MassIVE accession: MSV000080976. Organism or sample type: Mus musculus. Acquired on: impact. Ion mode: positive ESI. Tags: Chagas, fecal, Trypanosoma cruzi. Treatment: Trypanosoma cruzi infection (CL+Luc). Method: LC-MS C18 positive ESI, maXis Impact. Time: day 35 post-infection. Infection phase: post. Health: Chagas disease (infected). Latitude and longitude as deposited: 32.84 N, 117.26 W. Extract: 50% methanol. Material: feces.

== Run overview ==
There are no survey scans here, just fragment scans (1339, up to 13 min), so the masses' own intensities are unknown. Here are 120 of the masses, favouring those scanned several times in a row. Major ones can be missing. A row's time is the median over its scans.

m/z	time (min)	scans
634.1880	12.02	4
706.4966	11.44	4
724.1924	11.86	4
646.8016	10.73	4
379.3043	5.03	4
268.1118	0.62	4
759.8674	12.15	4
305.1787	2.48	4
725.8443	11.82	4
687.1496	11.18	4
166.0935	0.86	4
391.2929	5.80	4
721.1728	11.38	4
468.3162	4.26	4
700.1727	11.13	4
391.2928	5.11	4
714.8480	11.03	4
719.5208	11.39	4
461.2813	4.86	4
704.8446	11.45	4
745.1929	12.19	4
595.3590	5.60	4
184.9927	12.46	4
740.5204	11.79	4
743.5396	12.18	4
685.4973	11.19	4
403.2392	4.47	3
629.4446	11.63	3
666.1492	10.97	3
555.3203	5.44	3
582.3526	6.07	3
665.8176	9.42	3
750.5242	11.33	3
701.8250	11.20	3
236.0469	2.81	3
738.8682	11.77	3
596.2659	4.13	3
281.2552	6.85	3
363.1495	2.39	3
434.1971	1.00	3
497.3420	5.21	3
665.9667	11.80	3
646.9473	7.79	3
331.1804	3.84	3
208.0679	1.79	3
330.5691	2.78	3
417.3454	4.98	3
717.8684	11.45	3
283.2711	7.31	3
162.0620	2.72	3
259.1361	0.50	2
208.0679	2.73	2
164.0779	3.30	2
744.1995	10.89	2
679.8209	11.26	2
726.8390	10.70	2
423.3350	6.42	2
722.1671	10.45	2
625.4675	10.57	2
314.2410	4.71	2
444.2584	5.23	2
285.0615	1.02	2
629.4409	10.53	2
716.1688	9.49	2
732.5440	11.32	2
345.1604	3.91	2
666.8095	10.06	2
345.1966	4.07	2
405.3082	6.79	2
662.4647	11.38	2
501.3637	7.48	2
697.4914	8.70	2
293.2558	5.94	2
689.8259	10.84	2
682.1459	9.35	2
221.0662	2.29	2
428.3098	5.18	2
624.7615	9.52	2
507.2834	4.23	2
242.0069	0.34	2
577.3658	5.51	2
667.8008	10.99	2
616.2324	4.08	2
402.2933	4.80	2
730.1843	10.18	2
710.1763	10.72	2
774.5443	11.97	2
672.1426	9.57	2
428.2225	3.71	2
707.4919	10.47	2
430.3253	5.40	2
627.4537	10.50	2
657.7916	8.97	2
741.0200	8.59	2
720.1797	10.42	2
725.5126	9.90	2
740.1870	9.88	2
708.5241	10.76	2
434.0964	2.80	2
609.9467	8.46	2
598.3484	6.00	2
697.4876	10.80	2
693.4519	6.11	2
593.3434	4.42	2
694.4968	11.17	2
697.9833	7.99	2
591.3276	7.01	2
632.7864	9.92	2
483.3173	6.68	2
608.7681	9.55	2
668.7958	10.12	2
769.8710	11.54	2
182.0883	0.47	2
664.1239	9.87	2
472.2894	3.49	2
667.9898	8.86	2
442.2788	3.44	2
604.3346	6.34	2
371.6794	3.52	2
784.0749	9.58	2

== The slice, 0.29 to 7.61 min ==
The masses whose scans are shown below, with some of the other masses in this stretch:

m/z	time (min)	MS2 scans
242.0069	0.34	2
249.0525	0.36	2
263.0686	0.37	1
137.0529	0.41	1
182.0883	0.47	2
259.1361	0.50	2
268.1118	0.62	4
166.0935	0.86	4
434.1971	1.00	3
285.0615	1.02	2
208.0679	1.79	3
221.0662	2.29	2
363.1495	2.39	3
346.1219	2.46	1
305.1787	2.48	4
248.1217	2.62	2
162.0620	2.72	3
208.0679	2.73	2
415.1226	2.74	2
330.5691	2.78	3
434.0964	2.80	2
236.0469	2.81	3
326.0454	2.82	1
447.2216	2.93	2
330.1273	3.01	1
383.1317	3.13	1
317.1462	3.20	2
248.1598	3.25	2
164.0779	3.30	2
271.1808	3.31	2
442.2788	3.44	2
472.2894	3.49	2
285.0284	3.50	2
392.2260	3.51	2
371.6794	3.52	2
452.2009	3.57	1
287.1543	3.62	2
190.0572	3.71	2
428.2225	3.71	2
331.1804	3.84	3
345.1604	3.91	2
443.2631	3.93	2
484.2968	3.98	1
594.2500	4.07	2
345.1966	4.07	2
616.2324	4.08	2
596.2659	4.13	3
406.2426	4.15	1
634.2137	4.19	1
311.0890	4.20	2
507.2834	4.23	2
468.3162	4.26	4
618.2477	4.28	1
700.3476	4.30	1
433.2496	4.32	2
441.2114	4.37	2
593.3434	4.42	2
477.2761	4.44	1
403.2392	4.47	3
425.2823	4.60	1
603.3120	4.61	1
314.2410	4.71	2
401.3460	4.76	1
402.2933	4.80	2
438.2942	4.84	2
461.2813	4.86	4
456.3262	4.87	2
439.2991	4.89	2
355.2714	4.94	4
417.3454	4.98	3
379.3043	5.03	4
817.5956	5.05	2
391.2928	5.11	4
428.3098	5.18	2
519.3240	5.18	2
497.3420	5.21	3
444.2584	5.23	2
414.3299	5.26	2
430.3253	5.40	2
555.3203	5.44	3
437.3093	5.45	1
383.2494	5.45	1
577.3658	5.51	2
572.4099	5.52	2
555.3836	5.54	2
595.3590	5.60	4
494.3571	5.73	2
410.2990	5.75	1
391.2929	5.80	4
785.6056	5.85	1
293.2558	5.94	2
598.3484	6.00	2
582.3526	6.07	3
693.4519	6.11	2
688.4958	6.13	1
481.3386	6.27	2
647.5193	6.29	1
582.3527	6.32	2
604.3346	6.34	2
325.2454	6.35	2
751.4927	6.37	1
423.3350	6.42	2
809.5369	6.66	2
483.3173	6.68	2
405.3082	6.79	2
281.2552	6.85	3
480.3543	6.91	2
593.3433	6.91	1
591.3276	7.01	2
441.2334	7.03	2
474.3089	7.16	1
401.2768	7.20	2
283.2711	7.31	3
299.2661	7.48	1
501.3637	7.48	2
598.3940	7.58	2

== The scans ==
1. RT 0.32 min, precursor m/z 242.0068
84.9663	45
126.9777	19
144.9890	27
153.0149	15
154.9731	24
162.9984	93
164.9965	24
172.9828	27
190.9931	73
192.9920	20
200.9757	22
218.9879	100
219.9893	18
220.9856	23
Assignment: Likely inorganic or metal-containing ion. (p = 0.80)

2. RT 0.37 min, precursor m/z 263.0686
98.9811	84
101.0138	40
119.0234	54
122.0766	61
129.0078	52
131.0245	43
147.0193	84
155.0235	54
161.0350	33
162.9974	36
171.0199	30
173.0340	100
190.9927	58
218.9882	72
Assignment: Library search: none. No formula scored well. Neutral losses: C5H8O4 to 131.0245, C6H10O5 to 101.0138.

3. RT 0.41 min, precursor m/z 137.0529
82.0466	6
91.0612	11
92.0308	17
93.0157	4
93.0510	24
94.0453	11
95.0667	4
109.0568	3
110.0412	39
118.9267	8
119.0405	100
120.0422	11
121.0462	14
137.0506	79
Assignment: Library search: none. No formula scored well. Neutral losses: HCN to 110.0412, CH3NO to 92.0308.

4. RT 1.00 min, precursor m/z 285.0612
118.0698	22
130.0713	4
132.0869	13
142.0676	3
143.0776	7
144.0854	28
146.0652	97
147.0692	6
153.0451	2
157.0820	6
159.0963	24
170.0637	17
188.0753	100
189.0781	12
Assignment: Level 4: C10H12ClF3N2O2 | [M+H]+.
Peak formulas, by exact mass: 157.0820 C9H11F2+ (CH2ClFN2O2 lost); 170.0637 C8H9FNO2+ (C2H4ClF2N lost)

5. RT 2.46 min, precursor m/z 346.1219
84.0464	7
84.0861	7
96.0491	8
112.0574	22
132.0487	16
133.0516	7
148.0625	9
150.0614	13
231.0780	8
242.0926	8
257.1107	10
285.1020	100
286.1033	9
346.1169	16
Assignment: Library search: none. Ranked ion formulas (unconfirmed): C15H19F3N3OS+ 0.57. The first would be C15H18F3N3OS as [M+H]+. If C15H19F3N3OS+: assigned ions: 257.1107 C15H17N2S+, 132.0487 C5H10NOS+, 84.0464 C4H6NO+.

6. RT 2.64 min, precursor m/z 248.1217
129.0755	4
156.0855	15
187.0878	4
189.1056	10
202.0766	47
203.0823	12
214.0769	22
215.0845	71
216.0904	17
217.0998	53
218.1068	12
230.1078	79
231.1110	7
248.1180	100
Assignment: Likely metal adduct ion. (p = 0.51)

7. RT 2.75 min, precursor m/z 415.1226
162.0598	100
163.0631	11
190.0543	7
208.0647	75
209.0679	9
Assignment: Possibly a dimer of the ion at 208.0647. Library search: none. Ranked ion formulas (unconfirmed): C14H27N2O8S2+ 0.24.

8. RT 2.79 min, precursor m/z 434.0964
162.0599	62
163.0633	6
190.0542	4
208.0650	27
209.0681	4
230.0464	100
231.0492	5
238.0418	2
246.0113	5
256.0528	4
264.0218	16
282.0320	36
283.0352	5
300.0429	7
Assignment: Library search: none. Ranked ion formulas (unconfirmed): C15H21N3O10P+ 0.13.

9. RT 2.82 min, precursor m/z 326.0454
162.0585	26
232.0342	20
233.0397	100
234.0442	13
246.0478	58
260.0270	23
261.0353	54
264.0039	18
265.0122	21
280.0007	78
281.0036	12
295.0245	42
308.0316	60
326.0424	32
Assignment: Likely metal adduct ion. (p = 0.56)

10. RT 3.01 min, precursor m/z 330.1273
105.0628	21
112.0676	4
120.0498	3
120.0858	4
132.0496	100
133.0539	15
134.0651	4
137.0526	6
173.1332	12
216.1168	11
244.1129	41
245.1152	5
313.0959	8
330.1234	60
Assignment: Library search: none. Ranked ion formulas (unconfirmed): C17H20N3O2S+ 0.23.

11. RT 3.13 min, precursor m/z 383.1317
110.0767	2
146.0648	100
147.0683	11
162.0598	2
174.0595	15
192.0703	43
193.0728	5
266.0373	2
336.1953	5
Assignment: Tentative composition C14H27N2O6S2+. (p = 0.71). Likely class: Carboxylic acids and derivatives.
Peak formulas, by exact mass: 146.0648 C6H12NOS+; 174.0595 C7H12NO2S+; 192.0703 C7H14NO3S+ (C7H13NO3S lost)

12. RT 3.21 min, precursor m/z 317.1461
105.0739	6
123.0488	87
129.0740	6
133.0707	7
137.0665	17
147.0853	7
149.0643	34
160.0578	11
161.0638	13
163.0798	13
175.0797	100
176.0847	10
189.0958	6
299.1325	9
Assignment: Tentative composition C15H22N2NaO4+. Another ion of the same compound would help confirm this. Much of the strong signal is not assigned to this ion.

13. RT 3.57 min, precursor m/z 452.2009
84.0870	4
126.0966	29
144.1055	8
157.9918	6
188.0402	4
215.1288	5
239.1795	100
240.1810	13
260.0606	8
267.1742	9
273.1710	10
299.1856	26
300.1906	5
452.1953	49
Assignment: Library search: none. Ranked ion formulas (unconfirmed): C25H30N3O3S+ 0.10.

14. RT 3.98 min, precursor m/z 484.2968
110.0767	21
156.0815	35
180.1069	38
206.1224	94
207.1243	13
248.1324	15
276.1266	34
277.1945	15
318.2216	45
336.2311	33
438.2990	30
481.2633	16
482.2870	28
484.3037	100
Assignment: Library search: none. Ranked ion formulas (unconfirmed): C22H48NO6P2+ 0.59. The first would be C22H47NO6P2 as [M+H]+. If C22H48NO6P2+: peaks explained: 318.2216 C16H33NO3P+, 277.1945 C14H30O3P+, 156.0815 C11H10N+.

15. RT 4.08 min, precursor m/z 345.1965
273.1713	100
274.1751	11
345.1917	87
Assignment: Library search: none. Ranked ion formulas (unconfirmed): C15H29N4O3S+ 0.09.

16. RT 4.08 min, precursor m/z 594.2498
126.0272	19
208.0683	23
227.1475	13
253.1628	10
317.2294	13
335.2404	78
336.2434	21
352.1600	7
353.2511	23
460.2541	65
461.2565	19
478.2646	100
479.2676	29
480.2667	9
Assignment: Likely formula C26H43NO10S2 ([M+H]+, ion C26H44NO10S2+). (p = 0.84). Likely class: Steroids and steroid derivatives.
Peak formulas, by exact mass: 227.1475 C13H23OS+; 253.1628 C15H25OS+

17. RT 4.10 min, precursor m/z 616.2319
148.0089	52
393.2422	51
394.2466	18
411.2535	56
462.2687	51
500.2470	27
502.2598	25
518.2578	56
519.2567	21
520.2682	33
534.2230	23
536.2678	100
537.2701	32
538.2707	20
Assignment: Elutes with scan 16, and the two masses fit one molecule, C26H43NO10S2, as [M+H]+ there and [M+Na]+ here. That would make the ion C26H43NNaO10S2+.
Peak formulas, by exact mass: 518.2578 C26H41NNaO6S+ (H2O4S lost); 519.2567 C26H40NaO9+ (H3NOS2 lost); 536.2678 C26H43NNaO7S+ (SO3 lost)

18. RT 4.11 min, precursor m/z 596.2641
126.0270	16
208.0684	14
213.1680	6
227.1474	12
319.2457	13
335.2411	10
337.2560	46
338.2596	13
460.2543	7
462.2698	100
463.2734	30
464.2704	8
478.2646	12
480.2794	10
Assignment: [M+H]+ of C26H45NO10S2; a weak lead is 3-Sulfocholyltaurine, CC(CCC(=O)NCCS(=O)(=O)O)C1CCC2C3C(O)CC4CC(OS(=O)(=O)O)CCC4(C)C3CC(O)C12C or something close to it. (p = 0.52). Likely class: Steroids and steroid derivatives.
Peak formulas, by exact mass: 213.1680 C13H25S+; 227.1474 C13H23OS+
Structure candidates for C26H45NO10S2 [M+H]+, most likely first: 3-Sulfocholyltaurine, CC(CCC(=O)NCCS(=O)(=O)O)C1CCC2C3C(O)CC4CC(OS(=O)(=O)O)CCC4(C)C3CC(O)C12C (0.40); CC(CCC(=O)NCCS(=O)(=O)O)C1CCC2C3C(OS(=O)(=O)O)CC4CC(O)CCC4(C)C3CC(O)C12C (0.13); CC(CCC(=O)NCCS(=O)(=O)O)C1CCC2C3C(OS(=O)(=O)O)C(O)C4CC(O)CCC4(C)C3CCC12C (0.06); none of these (0.41)

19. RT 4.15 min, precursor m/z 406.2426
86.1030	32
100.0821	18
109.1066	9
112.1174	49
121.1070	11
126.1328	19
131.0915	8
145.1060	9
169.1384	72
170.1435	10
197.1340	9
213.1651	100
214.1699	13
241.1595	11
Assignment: Tentative composition C17H37NNaO8+. Another ion of the same compound would help confirm this. Much of the strong signal is not assigned to this ion.

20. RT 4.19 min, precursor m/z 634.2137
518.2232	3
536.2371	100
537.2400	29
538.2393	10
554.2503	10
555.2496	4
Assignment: [M+K]+ of C26H45NO10S2; a weak lead is 3-Sulfocholyltaurine, CC(CCC(=O)NCCS(=O)(=O)O)C1CCC2C3C(O)CC4CC(OS(=O)(=O)O)CCC4(C)C3CC(O)C12C or something close to it. (p = 0.51). Likely class: Steroids and steroid derivatives. Another ion of the same compound would help confirm this.
Peak formulas, by exact mass: 554.2503 C24H44NO9S2+ (C2HKO lost)

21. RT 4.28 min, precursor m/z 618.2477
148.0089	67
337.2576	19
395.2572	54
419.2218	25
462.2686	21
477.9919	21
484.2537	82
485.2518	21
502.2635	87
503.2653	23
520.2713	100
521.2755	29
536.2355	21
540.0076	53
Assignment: Tentative composition C26H46NNaO10PS+.

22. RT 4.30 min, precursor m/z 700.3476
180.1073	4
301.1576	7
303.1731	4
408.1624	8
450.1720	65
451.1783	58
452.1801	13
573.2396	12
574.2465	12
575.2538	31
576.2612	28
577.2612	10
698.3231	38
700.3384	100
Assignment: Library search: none. No formula scored well.

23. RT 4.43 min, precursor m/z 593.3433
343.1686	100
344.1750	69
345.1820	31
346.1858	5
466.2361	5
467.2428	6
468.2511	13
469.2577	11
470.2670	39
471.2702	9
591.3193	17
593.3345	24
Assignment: Likely formula C33H44N4O6 ([M+H]+, ion C33H45N4O6+). (p = 0.88). Likely class: Tetrapyrroles and derivatives.
Peak formulas, by exact mass: 467.2428 C28H35O6+ (C5H10N4 lost); 468.2511 C26H34N3O5+ (C7H11NO lost); 469.2577 C28H37O6+ (C5H8N4 lost); 470.2670 C26H36N3O5+ (C7H9NO lost); 593.3345 precursor
Structure candidates for C33H44N4O6 [M+H]+, most likely first: CCC1=C(C)C(=O)NC1CC1=NC(=Cc2[nH]c(CC3NC(=O)C(CC)C3C)c(C)c2CCC(=O)O)C(CCC(=O)O)=C1C (in silico) (0.12); CCC=C(C)C(Cc1[nH]c(C=C2N=C(CC3NC(=O)C(C)=C3CC)C(C)=C2CCC(=O)O)c(CCC(=O)O)c1C)NC=O (0.04); none of these (0.84)

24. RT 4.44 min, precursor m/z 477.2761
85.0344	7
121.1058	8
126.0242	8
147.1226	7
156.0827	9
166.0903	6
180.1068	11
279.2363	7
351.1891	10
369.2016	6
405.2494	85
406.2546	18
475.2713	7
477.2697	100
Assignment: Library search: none. No formula scored well. Small ions: 156.0827 C11H10N+.

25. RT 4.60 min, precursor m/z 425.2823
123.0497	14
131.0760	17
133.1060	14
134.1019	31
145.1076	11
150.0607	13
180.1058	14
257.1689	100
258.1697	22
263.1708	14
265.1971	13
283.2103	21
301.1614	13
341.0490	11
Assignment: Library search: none. No formula scored well.

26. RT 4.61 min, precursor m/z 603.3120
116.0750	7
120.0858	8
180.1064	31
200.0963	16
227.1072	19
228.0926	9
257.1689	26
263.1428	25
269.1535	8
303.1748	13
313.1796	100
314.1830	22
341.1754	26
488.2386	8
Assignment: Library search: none. Ranked ion formulas (unconfirmed): C33H48O8P+ 0.30.

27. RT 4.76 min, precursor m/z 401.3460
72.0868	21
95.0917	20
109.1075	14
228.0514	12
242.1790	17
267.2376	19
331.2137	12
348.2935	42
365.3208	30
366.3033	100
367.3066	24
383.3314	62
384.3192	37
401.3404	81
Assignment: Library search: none. No formula scored well. Neutral losses: NH3 to 384.3192.

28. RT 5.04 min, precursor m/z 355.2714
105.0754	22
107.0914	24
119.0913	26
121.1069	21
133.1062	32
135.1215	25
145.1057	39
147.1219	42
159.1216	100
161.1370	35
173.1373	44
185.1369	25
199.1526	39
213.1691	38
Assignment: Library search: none. Ranked ion formulas (unconfirmed): C21H39O2S+ 0.15.

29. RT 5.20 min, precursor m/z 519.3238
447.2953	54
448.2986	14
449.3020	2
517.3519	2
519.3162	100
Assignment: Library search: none. Ranked ion formulas (unconfirmed): C32H43N2O4+ 0.12.

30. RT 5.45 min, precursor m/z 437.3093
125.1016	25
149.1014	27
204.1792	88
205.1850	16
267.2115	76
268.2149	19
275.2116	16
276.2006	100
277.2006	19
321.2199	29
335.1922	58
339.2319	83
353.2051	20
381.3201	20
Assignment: Tentative composition C27H42NaO3+. Another ion of the same compound would help confirm this. Much of the strong signal is not assigned to this ion.

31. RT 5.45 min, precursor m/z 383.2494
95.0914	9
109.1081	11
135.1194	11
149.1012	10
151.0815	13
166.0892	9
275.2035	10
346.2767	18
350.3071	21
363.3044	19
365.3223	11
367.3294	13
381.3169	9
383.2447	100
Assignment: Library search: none. No formula scored well.

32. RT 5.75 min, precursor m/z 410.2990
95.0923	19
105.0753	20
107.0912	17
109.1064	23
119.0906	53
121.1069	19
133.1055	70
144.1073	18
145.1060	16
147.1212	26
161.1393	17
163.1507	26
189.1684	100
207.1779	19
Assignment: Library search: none. No formula scored well. Small ions: 163.1507 C12H19+, 161.1393 C6H17N4O+.

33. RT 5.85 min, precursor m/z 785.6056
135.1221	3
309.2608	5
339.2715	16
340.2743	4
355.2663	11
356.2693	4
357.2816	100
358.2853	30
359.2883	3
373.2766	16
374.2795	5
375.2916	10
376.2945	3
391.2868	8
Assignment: The ion is C48H81O8+. (p = 1.00). Likely class: Steroids and steroid derivatives.
Peak formulas, by exact mass: 309.2608 C23H33+; 339.2715 C24H35O+; 355.2663 C24H35O2+; 357.2816 C24H37O2+; 373.2766 C24H37O3+; 375.2916 C24H39O3+; 391.2868 C24H39O4+

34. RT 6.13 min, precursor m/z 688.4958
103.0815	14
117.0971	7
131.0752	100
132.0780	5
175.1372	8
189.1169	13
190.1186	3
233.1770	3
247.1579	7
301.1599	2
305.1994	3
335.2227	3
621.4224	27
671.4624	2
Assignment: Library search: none. Ranked ion formulas (unconfirmed): C37H71NO8P+ 0.19.

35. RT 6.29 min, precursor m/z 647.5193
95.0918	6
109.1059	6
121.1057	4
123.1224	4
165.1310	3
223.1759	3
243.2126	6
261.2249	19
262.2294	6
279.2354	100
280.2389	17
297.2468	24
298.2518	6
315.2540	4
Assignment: Tentative composition C36H71O9+. (p = 0.57).
Peak formulas, by exact mass: 243.2126 C18H27+; 261.2249 C18H29O+; 279.2354 C18H31O2+; 297.2468 C18H33O3+

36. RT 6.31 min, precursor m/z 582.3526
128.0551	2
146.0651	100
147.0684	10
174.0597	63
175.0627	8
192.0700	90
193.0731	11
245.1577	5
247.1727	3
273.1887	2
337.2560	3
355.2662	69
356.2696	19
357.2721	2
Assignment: Tentative composition C30H50N3O6S+. The selected precursor is its M+2 isotope peak. (p = 0.52)

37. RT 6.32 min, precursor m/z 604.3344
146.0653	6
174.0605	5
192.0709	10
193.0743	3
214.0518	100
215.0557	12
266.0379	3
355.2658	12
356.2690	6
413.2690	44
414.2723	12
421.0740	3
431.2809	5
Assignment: Tentative composition C34H47NNaO7+. (p = 0.64).
Peak formulas, by exact mass: 214.0518 C12H8NO3+
Structure candidates for C34H47NO7 [M+Na]+, most likely first: CC(CCC(=O)O)C1CCC2C3C(O)CC4CC(OC(=O)CC5C(=O)Nc6ccccc65)CCC4(C)C3CC(O)C12C (in silico) (0.23); none of these (0.77)

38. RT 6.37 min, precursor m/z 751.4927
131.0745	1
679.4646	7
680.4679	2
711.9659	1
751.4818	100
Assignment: Tentative composition C36H72NaO14+. Another ion of the same compound would help confirm this. (p = 0.67)

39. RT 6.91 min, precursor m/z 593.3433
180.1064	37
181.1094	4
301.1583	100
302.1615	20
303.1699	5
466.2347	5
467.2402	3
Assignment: Likely formula C33H44N4O6 ([M+H]+, ion C33H45N4O6+). (p = 0.99). Likely class: Tetrapyrroles and derivatives.
Peak formulas, by exact mass: 466.2347 C26H32N3O5+ (C7H13NO lost)
Structure candidates for C33H44N4O6 [M+H]+, most likely first: Urobilinogen, CCC1=C(C)C(Cc2[nH]c(Cc3[nH]c(CC4NC(=O)C(C)=C4CC)c(C)c3CCC(=O)O)c(CCC(=O)O)c2C)NC1=O (0.45); none of these (0.55)

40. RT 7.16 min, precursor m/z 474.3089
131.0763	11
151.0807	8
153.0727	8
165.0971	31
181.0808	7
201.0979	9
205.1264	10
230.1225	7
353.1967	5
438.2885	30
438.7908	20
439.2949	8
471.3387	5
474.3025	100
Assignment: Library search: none. No formula scored well. Neutral losses: 2 H2O to 438.2885.

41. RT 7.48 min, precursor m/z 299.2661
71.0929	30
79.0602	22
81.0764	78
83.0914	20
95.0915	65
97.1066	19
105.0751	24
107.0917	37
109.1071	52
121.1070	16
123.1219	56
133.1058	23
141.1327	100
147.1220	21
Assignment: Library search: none. No formula scored well.

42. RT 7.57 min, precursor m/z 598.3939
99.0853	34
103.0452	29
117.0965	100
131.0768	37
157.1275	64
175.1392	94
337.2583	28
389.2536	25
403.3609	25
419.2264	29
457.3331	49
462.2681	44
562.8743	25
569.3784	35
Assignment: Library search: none. No formula scored well.

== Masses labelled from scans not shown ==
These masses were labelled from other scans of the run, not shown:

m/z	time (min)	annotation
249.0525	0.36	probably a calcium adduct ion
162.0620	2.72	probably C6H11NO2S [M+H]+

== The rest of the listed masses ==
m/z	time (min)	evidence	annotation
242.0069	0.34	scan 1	probably an inorganic or metal-containing ion
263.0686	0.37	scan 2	unassigned
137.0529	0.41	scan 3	unassigned
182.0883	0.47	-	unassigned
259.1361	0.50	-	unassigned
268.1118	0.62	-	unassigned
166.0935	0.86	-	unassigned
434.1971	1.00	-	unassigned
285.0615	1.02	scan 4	probably C10H12ClF3N2O2 [M+H]+
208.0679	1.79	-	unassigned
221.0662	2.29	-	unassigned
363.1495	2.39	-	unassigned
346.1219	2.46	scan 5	unassigned
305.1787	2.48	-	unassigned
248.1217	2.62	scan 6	probably a metal adduct ion
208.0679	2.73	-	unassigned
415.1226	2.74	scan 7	unassigned
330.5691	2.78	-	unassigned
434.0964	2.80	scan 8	unassigned
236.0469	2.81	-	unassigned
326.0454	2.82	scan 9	probably a metal adduct ion
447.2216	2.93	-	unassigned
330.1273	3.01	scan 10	unassigned
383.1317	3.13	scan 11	tentatively C14H27N2O6S2+
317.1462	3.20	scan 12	tentatively C15H22N2NaO4+ (the spectrum may be mixed)
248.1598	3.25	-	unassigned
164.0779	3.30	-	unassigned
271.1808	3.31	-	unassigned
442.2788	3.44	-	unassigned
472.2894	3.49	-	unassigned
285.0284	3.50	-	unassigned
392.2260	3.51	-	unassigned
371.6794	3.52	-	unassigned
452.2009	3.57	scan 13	unassigned
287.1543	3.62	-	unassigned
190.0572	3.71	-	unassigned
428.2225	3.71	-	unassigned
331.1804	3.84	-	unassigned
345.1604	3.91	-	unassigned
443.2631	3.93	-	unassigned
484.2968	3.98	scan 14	unassigned
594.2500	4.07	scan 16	probably C26H43NO10S2 [M+H]+
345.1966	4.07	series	likely a PEG-type polymer or detergent, one of a series with steps of C2H4O
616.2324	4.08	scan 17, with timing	probably [M+Na]+ of the molecule that gives 594.2500 (C26H43NO10S2)
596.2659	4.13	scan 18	tentatively 3-Sulfocholyltaurine or an isomer, C26H45NO10S2 [M+H]+
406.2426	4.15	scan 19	tentatively C17H37NNaO8+ (the spectrum may be mixed)
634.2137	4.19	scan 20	tentatively 3-Sulfocholyltaurine or an isomer, C26H45NO10S2 [M+K]+
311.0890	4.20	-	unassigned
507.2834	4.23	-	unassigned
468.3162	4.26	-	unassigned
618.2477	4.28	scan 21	tentatively C26H46NNaO10PS+
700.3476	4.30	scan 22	unassigned
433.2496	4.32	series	likely a PEG-type polymer or detergent, one of a series with steps of C2H4O
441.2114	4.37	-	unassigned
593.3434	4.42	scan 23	probably C33H44N4O6 [M+H]+
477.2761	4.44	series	likely a PEG-type polymer or detergent, one of a series with steps of C2H4O
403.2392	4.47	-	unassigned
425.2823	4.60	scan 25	unassigned
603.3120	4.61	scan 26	unassigned
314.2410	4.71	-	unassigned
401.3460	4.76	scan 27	unassigned
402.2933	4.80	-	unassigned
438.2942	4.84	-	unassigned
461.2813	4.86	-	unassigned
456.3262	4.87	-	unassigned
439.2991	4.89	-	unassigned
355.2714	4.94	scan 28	unassigned
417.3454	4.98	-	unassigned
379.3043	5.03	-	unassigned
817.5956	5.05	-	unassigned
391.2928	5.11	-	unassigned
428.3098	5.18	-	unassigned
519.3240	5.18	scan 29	unassigned
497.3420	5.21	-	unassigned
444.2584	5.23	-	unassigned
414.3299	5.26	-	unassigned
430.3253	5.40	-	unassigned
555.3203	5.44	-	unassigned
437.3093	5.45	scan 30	tentatively C27H42NaO3+ (the spectrum may be mixed)
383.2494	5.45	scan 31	unassigned
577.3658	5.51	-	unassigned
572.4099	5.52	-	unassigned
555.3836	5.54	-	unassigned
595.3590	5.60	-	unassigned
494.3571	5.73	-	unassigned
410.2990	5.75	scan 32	unassigned
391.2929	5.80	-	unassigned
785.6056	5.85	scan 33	C48H81O8+
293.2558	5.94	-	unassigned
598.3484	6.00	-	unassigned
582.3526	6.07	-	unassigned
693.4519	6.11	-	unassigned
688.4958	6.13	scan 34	unassigned
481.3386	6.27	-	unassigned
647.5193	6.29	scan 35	tentatively C36H71O9+
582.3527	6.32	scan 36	perhaps an isotope peak of C30H50N3O6S+
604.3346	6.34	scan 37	tentatively C34H47NNaO7+
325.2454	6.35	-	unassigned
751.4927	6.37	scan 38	tentatively C36H72NaO14+
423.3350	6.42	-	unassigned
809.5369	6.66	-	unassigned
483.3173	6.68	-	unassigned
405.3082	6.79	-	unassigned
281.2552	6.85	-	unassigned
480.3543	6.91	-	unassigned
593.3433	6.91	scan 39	probably C33H44N4O6 [M+H]+
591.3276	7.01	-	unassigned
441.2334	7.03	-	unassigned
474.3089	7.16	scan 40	unassigned
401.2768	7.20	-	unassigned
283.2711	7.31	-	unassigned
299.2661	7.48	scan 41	unassigned
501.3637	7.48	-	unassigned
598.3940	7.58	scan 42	unassigned

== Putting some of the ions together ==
- At 4.07 min, 2 masses probably come from one molecule, C26H43NO10S2: 594.2500 [M+H]+ and 616.2324 [M+Na]+.